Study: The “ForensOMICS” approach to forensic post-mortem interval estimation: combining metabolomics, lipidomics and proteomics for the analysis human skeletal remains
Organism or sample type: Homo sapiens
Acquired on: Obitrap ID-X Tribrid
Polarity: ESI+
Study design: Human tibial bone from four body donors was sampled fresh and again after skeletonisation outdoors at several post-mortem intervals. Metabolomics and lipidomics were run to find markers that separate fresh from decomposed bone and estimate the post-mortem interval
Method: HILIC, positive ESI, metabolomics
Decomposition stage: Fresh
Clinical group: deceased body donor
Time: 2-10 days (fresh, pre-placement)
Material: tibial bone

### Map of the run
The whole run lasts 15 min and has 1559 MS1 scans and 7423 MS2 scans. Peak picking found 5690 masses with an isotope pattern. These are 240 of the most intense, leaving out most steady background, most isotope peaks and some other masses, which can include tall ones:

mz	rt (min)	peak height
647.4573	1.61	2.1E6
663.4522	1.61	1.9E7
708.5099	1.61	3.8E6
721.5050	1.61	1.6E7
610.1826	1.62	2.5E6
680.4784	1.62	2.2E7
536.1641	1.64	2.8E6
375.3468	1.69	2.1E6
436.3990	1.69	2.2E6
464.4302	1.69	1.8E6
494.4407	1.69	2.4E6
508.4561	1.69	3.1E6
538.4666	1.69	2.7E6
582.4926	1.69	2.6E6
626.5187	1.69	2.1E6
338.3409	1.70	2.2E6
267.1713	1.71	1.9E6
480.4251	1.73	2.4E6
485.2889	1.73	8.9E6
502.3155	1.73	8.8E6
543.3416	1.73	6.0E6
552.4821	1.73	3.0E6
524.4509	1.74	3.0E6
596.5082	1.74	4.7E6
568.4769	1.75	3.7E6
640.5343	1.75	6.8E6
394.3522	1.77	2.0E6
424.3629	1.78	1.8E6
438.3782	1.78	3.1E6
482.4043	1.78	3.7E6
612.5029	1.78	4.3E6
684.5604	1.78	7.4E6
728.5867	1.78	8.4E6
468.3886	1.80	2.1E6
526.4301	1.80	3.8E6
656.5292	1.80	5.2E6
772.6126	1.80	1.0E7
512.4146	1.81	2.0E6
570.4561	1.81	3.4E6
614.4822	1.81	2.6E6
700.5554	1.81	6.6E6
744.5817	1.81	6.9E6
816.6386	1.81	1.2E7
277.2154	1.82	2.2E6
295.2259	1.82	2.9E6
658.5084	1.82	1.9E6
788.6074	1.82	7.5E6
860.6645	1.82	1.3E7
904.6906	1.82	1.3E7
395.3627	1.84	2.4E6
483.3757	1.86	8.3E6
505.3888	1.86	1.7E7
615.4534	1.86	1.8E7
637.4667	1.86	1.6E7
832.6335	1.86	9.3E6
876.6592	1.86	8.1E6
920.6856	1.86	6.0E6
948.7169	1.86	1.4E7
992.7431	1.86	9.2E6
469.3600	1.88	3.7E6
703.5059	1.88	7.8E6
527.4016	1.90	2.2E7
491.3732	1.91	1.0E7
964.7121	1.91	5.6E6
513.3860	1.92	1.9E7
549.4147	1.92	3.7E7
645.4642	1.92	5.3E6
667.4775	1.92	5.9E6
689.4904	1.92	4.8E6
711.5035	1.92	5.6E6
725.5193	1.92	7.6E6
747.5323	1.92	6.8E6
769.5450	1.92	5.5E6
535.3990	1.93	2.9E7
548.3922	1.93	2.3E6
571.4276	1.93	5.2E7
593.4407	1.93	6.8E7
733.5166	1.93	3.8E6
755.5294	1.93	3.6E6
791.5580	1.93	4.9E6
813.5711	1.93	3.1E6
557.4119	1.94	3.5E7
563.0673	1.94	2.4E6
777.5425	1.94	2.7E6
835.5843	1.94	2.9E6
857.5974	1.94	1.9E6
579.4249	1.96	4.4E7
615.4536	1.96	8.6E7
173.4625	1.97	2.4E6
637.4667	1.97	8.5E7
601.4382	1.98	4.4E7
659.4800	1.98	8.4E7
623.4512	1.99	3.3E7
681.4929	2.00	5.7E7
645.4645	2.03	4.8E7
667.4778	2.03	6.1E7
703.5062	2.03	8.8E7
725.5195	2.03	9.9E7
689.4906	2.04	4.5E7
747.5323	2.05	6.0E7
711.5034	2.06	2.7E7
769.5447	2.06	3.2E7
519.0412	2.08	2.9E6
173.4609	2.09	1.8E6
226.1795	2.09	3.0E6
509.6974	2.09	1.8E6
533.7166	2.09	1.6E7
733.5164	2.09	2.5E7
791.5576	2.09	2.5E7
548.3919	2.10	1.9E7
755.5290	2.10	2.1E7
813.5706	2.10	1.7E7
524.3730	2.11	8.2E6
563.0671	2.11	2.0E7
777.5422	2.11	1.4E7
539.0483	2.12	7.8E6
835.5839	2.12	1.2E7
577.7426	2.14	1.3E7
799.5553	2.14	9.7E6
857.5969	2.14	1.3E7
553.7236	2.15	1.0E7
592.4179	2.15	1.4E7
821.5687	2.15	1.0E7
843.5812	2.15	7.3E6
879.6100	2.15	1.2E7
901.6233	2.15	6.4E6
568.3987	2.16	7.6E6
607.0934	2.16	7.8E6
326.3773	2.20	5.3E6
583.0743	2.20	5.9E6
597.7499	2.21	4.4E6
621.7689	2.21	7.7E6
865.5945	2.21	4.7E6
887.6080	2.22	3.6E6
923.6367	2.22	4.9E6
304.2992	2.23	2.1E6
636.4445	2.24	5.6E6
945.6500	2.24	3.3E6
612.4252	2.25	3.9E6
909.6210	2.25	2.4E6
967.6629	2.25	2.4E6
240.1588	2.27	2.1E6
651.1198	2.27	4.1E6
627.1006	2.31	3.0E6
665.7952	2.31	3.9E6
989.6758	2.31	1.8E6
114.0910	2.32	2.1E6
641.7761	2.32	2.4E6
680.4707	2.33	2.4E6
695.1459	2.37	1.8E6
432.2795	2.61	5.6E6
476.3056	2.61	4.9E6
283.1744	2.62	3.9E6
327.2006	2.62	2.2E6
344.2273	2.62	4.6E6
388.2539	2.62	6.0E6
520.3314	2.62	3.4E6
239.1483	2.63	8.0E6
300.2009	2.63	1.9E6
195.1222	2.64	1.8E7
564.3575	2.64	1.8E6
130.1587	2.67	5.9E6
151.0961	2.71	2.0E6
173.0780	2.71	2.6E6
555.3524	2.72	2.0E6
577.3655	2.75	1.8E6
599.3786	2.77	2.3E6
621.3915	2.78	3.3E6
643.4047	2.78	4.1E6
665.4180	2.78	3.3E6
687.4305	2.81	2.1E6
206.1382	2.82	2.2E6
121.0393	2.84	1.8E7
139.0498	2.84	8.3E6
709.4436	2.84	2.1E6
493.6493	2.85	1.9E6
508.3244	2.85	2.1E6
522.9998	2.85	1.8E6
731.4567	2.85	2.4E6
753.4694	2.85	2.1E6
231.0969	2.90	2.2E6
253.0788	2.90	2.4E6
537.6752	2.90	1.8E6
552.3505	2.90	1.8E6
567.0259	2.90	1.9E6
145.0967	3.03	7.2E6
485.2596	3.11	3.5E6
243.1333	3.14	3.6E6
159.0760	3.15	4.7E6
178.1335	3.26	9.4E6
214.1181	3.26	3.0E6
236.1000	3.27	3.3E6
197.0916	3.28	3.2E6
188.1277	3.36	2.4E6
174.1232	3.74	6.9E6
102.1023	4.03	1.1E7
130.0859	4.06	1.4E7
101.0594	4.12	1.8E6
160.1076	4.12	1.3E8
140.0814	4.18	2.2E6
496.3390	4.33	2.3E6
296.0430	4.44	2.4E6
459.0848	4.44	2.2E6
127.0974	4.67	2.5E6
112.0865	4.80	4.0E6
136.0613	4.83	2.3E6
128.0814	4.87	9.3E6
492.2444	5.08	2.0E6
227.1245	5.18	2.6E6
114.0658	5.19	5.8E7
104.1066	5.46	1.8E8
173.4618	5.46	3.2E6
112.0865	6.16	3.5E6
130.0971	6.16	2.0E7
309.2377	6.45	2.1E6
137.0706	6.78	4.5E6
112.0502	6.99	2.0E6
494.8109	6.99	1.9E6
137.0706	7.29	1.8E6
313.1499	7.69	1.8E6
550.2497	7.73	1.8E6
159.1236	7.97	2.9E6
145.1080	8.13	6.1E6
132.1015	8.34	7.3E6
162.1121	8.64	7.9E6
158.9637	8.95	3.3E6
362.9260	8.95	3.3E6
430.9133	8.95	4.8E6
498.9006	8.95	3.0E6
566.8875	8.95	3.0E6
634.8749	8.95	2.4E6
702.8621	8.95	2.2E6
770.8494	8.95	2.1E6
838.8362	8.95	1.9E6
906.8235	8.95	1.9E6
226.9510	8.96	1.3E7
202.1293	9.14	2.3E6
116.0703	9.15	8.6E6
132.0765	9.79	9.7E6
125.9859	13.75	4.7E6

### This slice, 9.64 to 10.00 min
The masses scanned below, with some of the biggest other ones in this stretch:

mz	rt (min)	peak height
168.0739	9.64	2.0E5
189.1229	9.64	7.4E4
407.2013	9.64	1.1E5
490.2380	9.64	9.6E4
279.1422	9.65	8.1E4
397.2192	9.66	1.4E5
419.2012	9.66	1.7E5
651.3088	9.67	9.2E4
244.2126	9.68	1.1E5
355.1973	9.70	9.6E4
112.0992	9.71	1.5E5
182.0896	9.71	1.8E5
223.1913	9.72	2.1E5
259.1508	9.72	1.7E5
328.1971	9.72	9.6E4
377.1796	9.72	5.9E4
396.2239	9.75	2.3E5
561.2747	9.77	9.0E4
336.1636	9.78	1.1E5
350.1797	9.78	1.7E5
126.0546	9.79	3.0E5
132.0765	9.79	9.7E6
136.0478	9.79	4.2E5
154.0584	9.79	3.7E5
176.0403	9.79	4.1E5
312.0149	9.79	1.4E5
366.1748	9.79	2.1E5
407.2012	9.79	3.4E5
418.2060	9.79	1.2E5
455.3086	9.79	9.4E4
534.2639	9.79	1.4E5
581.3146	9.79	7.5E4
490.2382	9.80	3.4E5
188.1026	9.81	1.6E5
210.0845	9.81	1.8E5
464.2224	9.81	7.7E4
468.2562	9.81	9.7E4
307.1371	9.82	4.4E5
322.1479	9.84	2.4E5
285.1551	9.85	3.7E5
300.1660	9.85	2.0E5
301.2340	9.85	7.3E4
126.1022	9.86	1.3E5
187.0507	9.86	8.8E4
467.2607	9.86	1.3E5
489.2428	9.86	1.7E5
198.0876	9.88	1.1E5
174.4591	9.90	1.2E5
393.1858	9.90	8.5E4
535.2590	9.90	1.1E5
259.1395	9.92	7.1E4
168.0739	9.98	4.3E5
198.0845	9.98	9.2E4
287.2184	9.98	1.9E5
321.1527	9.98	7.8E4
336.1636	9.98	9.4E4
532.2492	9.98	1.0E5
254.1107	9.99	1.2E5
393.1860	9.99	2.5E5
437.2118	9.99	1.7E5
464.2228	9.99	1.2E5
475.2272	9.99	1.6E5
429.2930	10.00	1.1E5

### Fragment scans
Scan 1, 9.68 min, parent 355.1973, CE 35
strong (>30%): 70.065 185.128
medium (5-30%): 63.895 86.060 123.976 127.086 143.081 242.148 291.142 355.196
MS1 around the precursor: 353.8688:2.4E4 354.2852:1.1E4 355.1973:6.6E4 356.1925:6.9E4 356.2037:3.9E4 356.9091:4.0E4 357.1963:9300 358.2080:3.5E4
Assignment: No annotation.

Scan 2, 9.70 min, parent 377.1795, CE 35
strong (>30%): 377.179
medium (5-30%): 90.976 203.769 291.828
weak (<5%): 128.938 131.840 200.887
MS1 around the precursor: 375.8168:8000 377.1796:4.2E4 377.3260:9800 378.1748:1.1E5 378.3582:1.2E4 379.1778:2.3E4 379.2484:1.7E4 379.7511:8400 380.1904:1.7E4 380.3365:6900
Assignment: Ion formula C16H26N4NaO5+; adduct and structure open. Another ion of the same compound would help confirm this.

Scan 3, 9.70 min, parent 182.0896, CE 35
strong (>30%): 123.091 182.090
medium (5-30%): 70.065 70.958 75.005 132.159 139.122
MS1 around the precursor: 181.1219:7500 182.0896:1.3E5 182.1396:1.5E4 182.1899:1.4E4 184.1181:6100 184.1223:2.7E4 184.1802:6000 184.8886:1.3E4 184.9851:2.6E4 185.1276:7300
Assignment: Tentative composition C6H13N3NaO2+. Another ion of the same compound would help confirm this.

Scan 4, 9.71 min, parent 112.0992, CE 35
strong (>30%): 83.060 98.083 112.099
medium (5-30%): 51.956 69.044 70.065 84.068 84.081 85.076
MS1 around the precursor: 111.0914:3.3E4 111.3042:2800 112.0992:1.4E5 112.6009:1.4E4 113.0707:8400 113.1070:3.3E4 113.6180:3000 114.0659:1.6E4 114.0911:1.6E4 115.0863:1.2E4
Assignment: Losses from the precursor: C2H4 to 84.068.

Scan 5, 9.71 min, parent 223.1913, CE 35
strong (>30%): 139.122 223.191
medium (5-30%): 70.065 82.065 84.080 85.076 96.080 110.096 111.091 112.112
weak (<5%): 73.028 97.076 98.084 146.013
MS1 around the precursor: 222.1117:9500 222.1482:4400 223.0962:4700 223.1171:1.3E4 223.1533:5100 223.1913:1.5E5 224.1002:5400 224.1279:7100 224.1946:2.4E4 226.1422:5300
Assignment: Likely formula C12H22N4 ([M+H]+, ion C12H23N4+).
Assigned peaks:
  70.065 C4H8N+
  82.065 C5H8N+
  84.080 C5H10N+
  85.076 C4H9N2+
  96.080 C6H10N+
  97.076 C5H9N2+
  110.096 C7H12N+
  111.091 C6H11N2+
  112.112 C7H14N+
  139.122 C8H15N2+ (C4H8N2 lost)
  223.191 precursor
Candidates for C12H22N4 [M+H]+, with the chance of each:
  CC(C)(C#N)NCCCCNC(C)(C)C#N, p=0.36
  CC1CN(CCCCC2(C)CN=CN2)C=N1, p=0.06
  CN1C=CN(CCCCN2C=CN(C)C2)C1, p=0.04
  not listed, p=0.54

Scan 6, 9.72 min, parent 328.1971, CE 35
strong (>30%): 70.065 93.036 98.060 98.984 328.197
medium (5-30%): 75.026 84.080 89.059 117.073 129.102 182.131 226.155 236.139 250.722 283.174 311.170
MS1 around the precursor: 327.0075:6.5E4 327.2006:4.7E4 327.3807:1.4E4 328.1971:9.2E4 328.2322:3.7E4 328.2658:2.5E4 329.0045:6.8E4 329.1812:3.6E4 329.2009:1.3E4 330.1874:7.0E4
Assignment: Likely formula C14H25N5O4 ([M+H]+, ion C14H26N5O4+).
Assigned peaks:
  70.065 C4H8N+
  84.080 C5H10N+
  98.060 C5H8NO+
  129.102 C6H13N2O+
  226.155 C11H20N3O2+
  236.139 C12H18N3O2+ (C2H8N2O2 lost)
  283.174 C13H23N4O3+ (CH3NO lost)
  311.170 C14H23N4O4+ (NH3 lost)
  328.197 precursor
Candidates for C14H25N5O4 [M+H]+, with the chance of each:
  NCCCCC(NC(=O)C1CCCN1C=O)C(=O)NCC(N)=O (in silico), p=0.22
  not listed, p=0.78

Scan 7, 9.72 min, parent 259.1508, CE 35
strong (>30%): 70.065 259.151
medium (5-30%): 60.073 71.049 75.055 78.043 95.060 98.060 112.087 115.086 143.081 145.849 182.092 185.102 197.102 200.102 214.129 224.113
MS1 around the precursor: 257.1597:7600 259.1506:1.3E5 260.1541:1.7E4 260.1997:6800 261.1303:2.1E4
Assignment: Likely formula C9H18N6O3 ([M+H]+, ion C9H19N6O3+). Likely class: Carboxylic acids and derivatives.
Assigned peaks:
  70.065 C4H8N+
  71.049 C4H7O+
  75.055 C2H7N2O+
  95.060 C5H7N2+
  98.060 C5H8NO+
  112.087 C5H10N3+
  115.086 C5H11N2O+
  143.081 C6H11N2O2+
  182.092 C8H12N3O2+ (CH7N3O lost)
  185.102 C7H13N4O2+ (C2H6N2O lost)
  197.102 C8H13N4O2+ (CH6N2O lost)
  200.102 C8H14N3O3+ (CH5N3 lost)
  214.129 C8H16N5O2+ (CH3NO lost)
  224.113 C9H14N5O2+ (H2O + NH3 lost)
  259.151 precursor
Candidates for C9H18N6O3 [M+H]+, with the chance of each:
  NC(=O)C(CCCN=C(N)N)NC(=O)CNC=O, p=0.16
  NC(=O)CNC(=O)C(CCCN=C(N)N)NC=O (in silico), p=0.14
  NCC(=O)NC(CCCN=C(N)N)C(=O)NC=O (in silico), p=0.03
  not listed, p=0.67

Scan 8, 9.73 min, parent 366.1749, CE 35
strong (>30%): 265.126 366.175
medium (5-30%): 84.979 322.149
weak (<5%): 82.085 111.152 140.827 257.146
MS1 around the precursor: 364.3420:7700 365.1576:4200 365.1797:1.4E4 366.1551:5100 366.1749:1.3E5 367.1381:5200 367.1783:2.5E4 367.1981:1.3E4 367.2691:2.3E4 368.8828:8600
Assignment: Unknown.

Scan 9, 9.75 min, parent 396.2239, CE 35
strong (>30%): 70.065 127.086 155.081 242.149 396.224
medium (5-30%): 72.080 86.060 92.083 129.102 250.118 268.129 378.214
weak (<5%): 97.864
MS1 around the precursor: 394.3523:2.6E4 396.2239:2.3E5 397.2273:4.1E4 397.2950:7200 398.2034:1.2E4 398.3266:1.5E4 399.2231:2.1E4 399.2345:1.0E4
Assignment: Likely formula C18H29N5O5 ([M+H]+, ion C18H30N5O5+). Likely class: Carboxylic acids and derivatives.
Assigned peaks:
  70.065 C4H8N+
  72.080 C4H10N+
  86.060 C4H8NO+
  127.086 C6H11N2O+
  129.102 C6H13N2O+
  155.081 C7H11N2O2+
  242.149 C11H20N3O3+
  250.118 C12H16N3O3+
  268.129 C12H18N3O4+
  396.224 precursor
Candidates for C18H29N5O5 [M+H]+, with the chance of each:
  NCC(=O)N1CCCC1C(=O)N1CC(O)CC1C(=O)NCC(=O)N1CCCC1 (in silico), p=0.15
  not listed, p=0.85

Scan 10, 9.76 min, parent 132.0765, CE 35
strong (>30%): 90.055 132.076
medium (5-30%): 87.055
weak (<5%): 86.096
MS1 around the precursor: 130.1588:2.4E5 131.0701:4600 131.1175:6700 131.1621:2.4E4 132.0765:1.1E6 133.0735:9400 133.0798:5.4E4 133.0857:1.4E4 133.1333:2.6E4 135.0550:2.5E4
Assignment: Likely Creatine, CN(CC(=O)O)C(=N)N (C4H9N3O2, [M+H]+).
Assigned peaks:
  87.055 C3H7N2O+ (CH3NO lost)
  90.055 C3H8NO2+ (CH2N2 lost)
  132.076 precursor
Candidates for C4H9N3O2 [M+H]+, with the chance of each:
  Creatine, CN(CC(=O)O)C(=N)N, p=0.85
  not listed, p=0.15

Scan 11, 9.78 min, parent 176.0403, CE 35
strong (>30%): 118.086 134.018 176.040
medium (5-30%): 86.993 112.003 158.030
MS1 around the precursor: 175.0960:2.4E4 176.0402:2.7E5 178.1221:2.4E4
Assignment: Appears at about the same time as scan 10, and the two masses fit one molecule, C4H9N3O2, as [M+H]+ there and [M+2Na-H]+ here. Without that clue: Losses from the precursor: H2O to 158.030.

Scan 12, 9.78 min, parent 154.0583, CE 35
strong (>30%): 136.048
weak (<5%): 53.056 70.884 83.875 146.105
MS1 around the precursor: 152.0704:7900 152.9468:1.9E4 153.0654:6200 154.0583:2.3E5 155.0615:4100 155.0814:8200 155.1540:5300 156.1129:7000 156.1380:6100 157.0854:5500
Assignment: Comes out with scan 10, and the two masses fit one molecule, C4H9N3O2, as [M+H]+ there and [M+Na]+ here. So this ion is probably C4H9N3NaO2+.
Assigned peaks:
  136.048 C4H7N3NaO+ (H2O lost)
Candidates for C4H9N3O2 [M+Na]+, with the chance of each:
  Creatine, CN(CC(=O)O)C(=N)N, p=0.48
  not listed, p=0.52

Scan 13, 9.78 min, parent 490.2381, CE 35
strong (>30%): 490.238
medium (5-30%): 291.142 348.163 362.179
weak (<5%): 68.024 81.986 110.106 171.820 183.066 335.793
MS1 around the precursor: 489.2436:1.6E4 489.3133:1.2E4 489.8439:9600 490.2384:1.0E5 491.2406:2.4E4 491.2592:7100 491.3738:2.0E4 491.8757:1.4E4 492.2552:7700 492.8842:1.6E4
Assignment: Tentative composition C20H33N7NaO6+. Another ion of the same compound would help confirm this.
Assigned peaks:
  183.066 C10H7N4+
  291.142 C12H20N4NaO3+
  348.163 C14H23N5NaO4+
  362.179 C15H25N5NaO4+
  490.238 precursor

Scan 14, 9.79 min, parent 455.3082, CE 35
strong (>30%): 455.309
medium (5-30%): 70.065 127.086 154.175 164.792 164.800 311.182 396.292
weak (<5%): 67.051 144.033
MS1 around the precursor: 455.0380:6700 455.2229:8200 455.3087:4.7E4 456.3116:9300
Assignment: Unknown.

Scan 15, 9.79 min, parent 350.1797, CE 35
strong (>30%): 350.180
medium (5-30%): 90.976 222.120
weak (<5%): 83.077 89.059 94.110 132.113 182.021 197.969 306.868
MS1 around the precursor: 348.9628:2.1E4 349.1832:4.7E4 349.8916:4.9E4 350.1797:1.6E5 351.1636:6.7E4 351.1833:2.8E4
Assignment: Tentative composition C14H25N5NaO4+. Another ion of the same compound would help confirm this.

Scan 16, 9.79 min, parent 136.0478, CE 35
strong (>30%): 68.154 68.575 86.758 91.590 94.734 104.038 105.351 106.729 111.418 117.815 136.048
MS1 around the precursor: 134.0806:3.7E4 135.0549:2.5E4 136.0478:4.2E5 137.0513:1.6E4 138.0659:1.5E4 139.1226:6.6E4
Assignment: Tentative composition C4H7N3NaO+. Another ion of the same compound would help confirm this. Much of the strong signal is not assigned to this ion.

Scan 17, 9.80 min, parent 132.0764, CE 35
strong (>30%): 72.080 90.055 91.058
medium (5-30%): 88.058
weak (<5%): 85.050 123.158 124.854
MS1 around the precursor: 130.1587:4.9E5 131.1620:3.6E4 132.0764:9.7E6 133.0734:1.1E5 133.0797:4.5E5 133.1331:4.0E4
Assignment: Likely formula C4H9N3O2 ([M+H]+, ion C4H10N3O2+).

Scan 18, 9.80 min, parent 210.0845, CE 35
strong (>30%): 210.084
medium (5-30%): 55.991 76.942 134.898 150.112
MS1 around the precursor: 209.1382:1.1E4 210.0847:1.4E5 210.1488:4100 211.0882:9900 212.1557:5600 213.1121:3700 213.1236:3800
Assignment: Ion formula C7H13N3NaO3+; adduct and structure open. Another ion of the same compound would help confirm this.

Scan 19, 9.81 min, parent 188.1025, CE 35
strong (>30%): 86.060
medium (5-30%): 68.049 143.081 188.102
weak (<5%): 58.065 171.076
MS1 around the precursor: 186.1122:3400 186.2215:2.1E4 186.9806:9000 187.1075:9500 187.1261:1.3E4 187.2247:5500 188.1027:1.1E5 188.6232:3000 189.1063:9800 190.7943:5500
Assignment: [M+H]+ of C7H13N3O3; a weak lead is N-(2-amino-2-oxoethyl)-4-hydroxypyrrolidine-2-carboxamide, NC(=O)CNC(=O)C1CC(O)CN1 or something close to it.
Assigned peaks:
  58.065 C3H8N+
  68.049 C4H6N+
  86.060 C4H8NO+
  143.081 C6H11N2O2+ (CH3NO lost)
  171.076 C7H11N2O3+ (NH3 lost)
  188.102 precursor

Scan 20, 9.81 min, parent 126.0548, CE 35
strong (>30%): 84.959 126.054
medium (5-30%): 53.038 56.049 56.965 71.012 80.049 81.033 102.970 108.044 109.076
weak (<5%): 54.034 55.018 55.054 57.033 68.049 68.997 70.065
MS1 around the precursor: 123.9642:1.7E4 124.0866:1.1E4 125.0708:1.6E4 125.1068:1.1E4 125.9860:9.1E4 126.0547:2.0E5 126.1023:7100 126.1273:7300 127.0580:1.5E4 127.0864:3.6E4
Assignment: Likely formula C6H7NO2 ([M+H]+, ion C6H8NO2+).

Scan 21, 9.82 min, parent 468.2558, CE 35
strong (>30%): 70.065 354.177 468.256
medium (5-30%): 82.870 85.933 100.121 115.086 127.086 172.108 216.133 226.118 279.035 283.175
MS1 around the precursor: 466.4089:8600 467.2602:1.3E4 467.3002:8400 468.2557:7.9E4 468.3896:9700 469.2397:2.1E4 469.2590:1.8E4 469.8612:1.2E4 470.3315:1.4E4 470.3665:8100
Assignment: Tentative composition C20H34N7O6+. A better scan would help confirm this.
Assigned peaks:
  70.065 C4H8N+
  115.086 C5H11N2O+
  127.086 C6H11N2O+
  172.108 C7H14N3O2+
  216.133 C9H18N3O3+
  226.118 C10H16N3O3+
  283.175 C13H23N4O3+
  354.177 C15H24N5O5+
  468.256 precursor

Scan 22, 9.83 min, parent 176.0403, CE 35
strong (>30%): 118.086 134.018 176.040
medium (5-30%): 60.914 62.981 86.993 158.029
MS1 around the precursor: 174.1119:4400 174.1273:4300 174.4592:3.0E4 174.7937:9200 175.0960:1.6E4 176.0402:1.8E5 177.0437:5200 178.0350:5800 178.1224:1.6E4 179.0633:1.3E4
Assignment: Elutes with scan 10, and the two masses fit one molecule, C4H9N3O2, as [M+H]+ there and [M+2Na-H]+ here. Without that clue: Losses from the precursor: H2O to 158.029.

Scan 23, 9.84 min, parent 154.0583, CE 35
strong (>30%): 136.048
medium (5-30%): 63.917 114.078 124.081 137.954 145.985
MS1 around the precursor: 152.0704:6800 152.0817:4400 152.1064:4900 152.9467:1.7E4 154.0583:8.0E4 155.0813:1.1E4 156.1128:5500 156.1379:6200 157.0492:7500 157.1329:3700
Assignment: Appears at about the same time as scan 10, and the two masses fit one molecule, C4H9N3O2, as [M+H]+ there and [M+Na]+ here. [M+Na]+ of C4H9N3O2; best candidate, uncertain: Creatine, CN(CC(=O)O)C(=N)N.
Assigned peaks:
  136.048 C4H7N3NaO+ (H2O lost)
Candidates for C4H9N3O2 [M+Na]+, with the chance of each:
  Creatine, CN(CC(=O)O)C(=N)N, p=0.65
  not listed, p=0.35

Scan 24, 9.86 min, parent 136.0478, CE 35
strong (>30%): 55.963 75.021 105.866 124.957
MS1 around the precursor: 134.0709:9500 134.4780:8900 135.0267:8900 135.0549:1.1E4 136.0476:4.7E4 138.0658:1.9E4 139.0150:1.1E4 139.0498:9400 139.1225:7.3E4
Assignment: Tentative composition C4H7N3NaO+.

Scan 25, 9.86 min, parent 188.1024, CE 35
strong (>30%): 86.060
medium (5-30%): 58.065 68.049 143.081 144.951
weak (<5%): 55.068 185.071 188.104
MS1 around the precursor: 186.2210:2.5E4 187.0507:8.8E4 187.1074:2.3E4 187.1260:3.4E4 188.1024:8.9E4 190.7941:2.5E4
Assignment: [M+H]+ of C7H13N3O3; a weak lead is N-(2-amino-2-oxoethyl)-4-hydroxypyrrolidine-2-carboxamide, NC(=O)CNC(=O)C1CC(O)CN1 or something close to it. Likely class: Carboxylic acids and derivatives.
Assigned peaks:
  58.065 C3H8N+
  68.049 C4H6N+
  86.060 C4H8NO+
  143.081 C6H11N2O2+ (CH3NO lost)
  188.104 precursor

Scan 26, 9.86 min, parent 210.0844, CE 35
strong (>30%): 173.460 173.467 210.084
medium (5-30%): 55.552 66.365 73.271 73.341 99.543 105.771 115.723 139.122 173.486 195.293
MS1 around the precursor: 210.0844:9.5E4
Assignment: Appears at about the same time as scan 19, and together they fit one molecule, C7H13N3O3, as [M+H]+ there and [M+Na]+ here. So this ion is probably C7H13N3NaO3+.

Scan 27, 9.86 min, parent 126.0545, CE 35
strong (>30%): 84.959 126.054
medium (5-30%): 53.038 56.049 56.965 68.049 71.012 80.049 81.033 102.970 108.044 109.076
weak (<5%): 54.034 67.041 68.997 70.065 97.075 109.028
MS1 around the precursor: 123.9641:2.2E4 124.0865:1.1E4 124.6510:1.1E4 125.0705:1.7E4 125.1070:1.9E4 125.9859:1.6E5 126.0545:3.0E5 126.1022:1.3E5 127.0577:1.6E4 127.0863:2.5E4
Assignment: Likely formula C6H7NO2 ([M+H]+, ion C6H8NO2+).

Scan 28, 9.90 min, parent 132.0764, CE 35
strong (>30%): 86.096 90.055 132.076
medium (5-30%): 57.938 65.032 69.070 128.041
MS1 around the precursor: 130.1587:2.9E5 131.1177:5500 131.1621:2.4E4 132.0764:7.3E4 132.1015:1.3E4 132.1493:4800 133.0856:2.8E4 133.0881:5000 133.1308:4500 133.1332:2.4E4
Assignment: Likely formula C4H9N3O2 ([M+H]+, ion C4H10N3O2+). Likely class: Carboxylic acids and derivatives. A better scan would help confirm this.
Assigned peaks:
  90.055 C3H8NO2+ (CH2N2 lost)
  132.076 precursor
Candidates for C4H9N3O2 [M+H]+, with the chance of each:
  Creatine, CN(CC(=O)O)C(=N)N, p=0.32
  2-carbamimidamidopropanoic acid, CC(NC(=N)N)C(=O)O, p=0.05
  not listed, p=0.63

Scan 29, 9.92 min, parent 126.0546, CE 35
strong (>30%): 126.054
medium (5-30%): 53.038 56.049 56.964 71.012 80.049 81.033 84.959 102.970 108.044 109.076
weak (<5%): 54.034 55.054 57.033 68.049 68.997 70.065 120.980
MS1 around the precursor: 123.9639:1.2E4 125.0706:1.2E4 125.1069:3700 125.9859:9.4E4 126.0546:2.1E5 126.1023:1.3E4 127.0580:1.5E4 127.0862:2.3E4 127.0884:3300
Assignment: Likely formula C6H7NO2 ([M+H]+, ion C6H8NO2+).

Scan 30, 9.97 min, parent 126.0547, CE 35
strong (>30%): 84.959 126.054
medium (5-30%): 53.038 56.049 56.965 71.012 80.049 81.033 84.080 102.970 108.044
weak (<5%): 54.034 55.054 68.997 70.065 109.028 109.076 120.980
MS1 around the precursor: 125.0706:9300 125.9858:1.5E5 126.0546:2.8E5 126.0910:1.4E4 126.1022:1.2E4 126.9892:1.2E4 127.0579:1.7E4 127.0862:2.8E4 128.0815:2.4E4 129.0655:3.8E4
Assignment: Likely formula C6H7NO2 ([M+H]+, ion C6H8NO2+).

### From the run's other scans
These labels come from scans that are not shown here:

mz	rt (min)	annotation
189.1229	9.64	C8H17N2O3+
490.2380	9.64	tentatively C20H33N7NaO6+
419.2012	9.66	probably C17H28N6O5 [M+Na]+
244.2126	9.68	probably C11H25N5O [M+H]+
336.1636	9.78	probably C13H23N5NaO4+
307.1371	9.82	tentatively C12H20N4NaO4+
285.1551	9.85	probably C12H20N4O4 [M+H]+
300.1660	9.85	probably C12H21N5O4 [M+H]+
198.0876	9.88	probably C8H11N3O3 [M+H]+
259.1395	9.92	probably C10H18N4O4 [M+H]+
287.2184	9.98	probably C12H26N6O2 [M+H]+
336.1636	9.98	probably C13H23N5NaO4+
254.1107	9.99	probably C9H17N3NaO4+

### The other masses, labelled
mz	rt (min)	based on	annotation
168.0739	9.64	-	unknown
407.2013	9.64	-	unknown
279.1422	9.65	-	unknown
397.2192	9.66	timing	probably [M+H]+ of the molecule that gives 419.2012 (C17H28N6O5)
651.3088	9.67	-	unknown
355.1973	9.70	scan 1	unknown
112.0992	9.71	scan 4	unknown
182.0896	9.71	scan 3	tentatively C6H13N3NaO2+
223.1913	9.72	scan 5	probably C12H22N4 [M+H]+
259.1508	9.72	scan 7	probably C9H18N6O3 [M+H]+
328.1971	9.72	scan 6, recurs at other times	probably C14H25N5O4 [M+H]+ (perhaps background, or a peak's tail)
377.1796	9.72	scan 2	probably C16H26N4NaO5+
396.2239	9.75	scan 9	probably C18H29N5O5 [M+H]+
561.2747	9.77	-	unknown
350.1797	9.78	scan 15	tentatively C14H25N5NaO4+
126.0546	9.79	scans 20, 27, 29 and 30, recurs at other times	probably C6H7NO2 [M+H]+ (perhaps background, or a peak's tail)
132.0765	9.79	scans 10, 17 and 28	likely Creatine, C4H9N3O2 [M+H]+
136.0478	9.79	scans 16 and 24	tentatively C4H7N3NaO+ (the spectrum may be mixed)
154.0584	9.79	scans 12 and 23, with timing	probably [M+Na]+ of the molecule that gives 132.0765 (likely Creatine)
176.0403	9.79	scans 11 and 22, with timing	probably [M+2Na-H]+ of the molecule that gives 132.0765 (likely Creatine)
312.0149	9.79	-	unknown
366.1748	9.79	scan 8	unknown
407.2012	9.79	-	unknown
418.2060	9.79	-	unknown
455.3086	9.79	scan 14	unknown
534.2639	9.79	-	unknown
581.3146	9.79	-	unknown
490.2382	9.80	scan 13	tentatively C20H33N7NaO6+
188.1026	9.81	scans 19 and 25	tentatively N-(2-amino-2-oxoethyl)-4-hydroxypyrrolidine-2-carboxamide or an isomer, C7H13N3O3 [M+H]+
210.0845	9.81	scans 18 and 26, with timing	probably [M+Na]+ of the molecule that gives 188.1026 (C7H13N3O3)
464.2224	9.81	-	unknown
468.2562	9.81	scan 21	tentatively C20H34N7O6+
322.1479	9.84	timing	probably [M+Na]+ of the molecule that gives 300.1660 (C12H21N5O4)
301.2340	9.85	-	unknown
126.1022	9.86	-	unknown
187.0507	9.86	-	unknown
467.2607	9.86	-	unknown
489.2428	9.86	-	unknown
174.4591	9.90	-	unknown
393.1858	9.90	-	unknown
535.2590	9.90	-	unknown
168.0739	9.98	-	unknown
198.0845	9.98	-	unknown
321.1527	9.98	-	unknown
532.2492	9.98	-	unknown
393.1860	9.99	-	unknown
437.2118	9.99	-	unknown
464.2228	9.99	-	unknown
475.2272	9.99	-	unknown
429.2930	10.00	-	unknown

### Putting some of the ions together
- At 9.66 min, 2 masses probably come from one molecule, C17H28N6O5: 419.2012 [M+Na]+ and 397.2192 [M+H]+.
- At 9.79 min, 3 masses probably come from one molecule, likely Creatine (C4H9N3O2): 132.0765 [M+H]+, 154.0584 [M+Na]+ and 176.0403 [M+2Na-H]+.
- At 9.81 min, 2 masses probably come from one molecule, tentatively N-(2-amino-2-oxoethyl)-4-hydroxypyrrolidine-2-carboxamide or an isomer (C7H13N3O3): 188.1026 [M+H]+ and 210.0845 [M+Na]+.
- At 9.85 min, 2 masses probably come from one molecule, C12H21N5O4: 300.1660 [M+H]+ and 322.1479 [M+Na]+.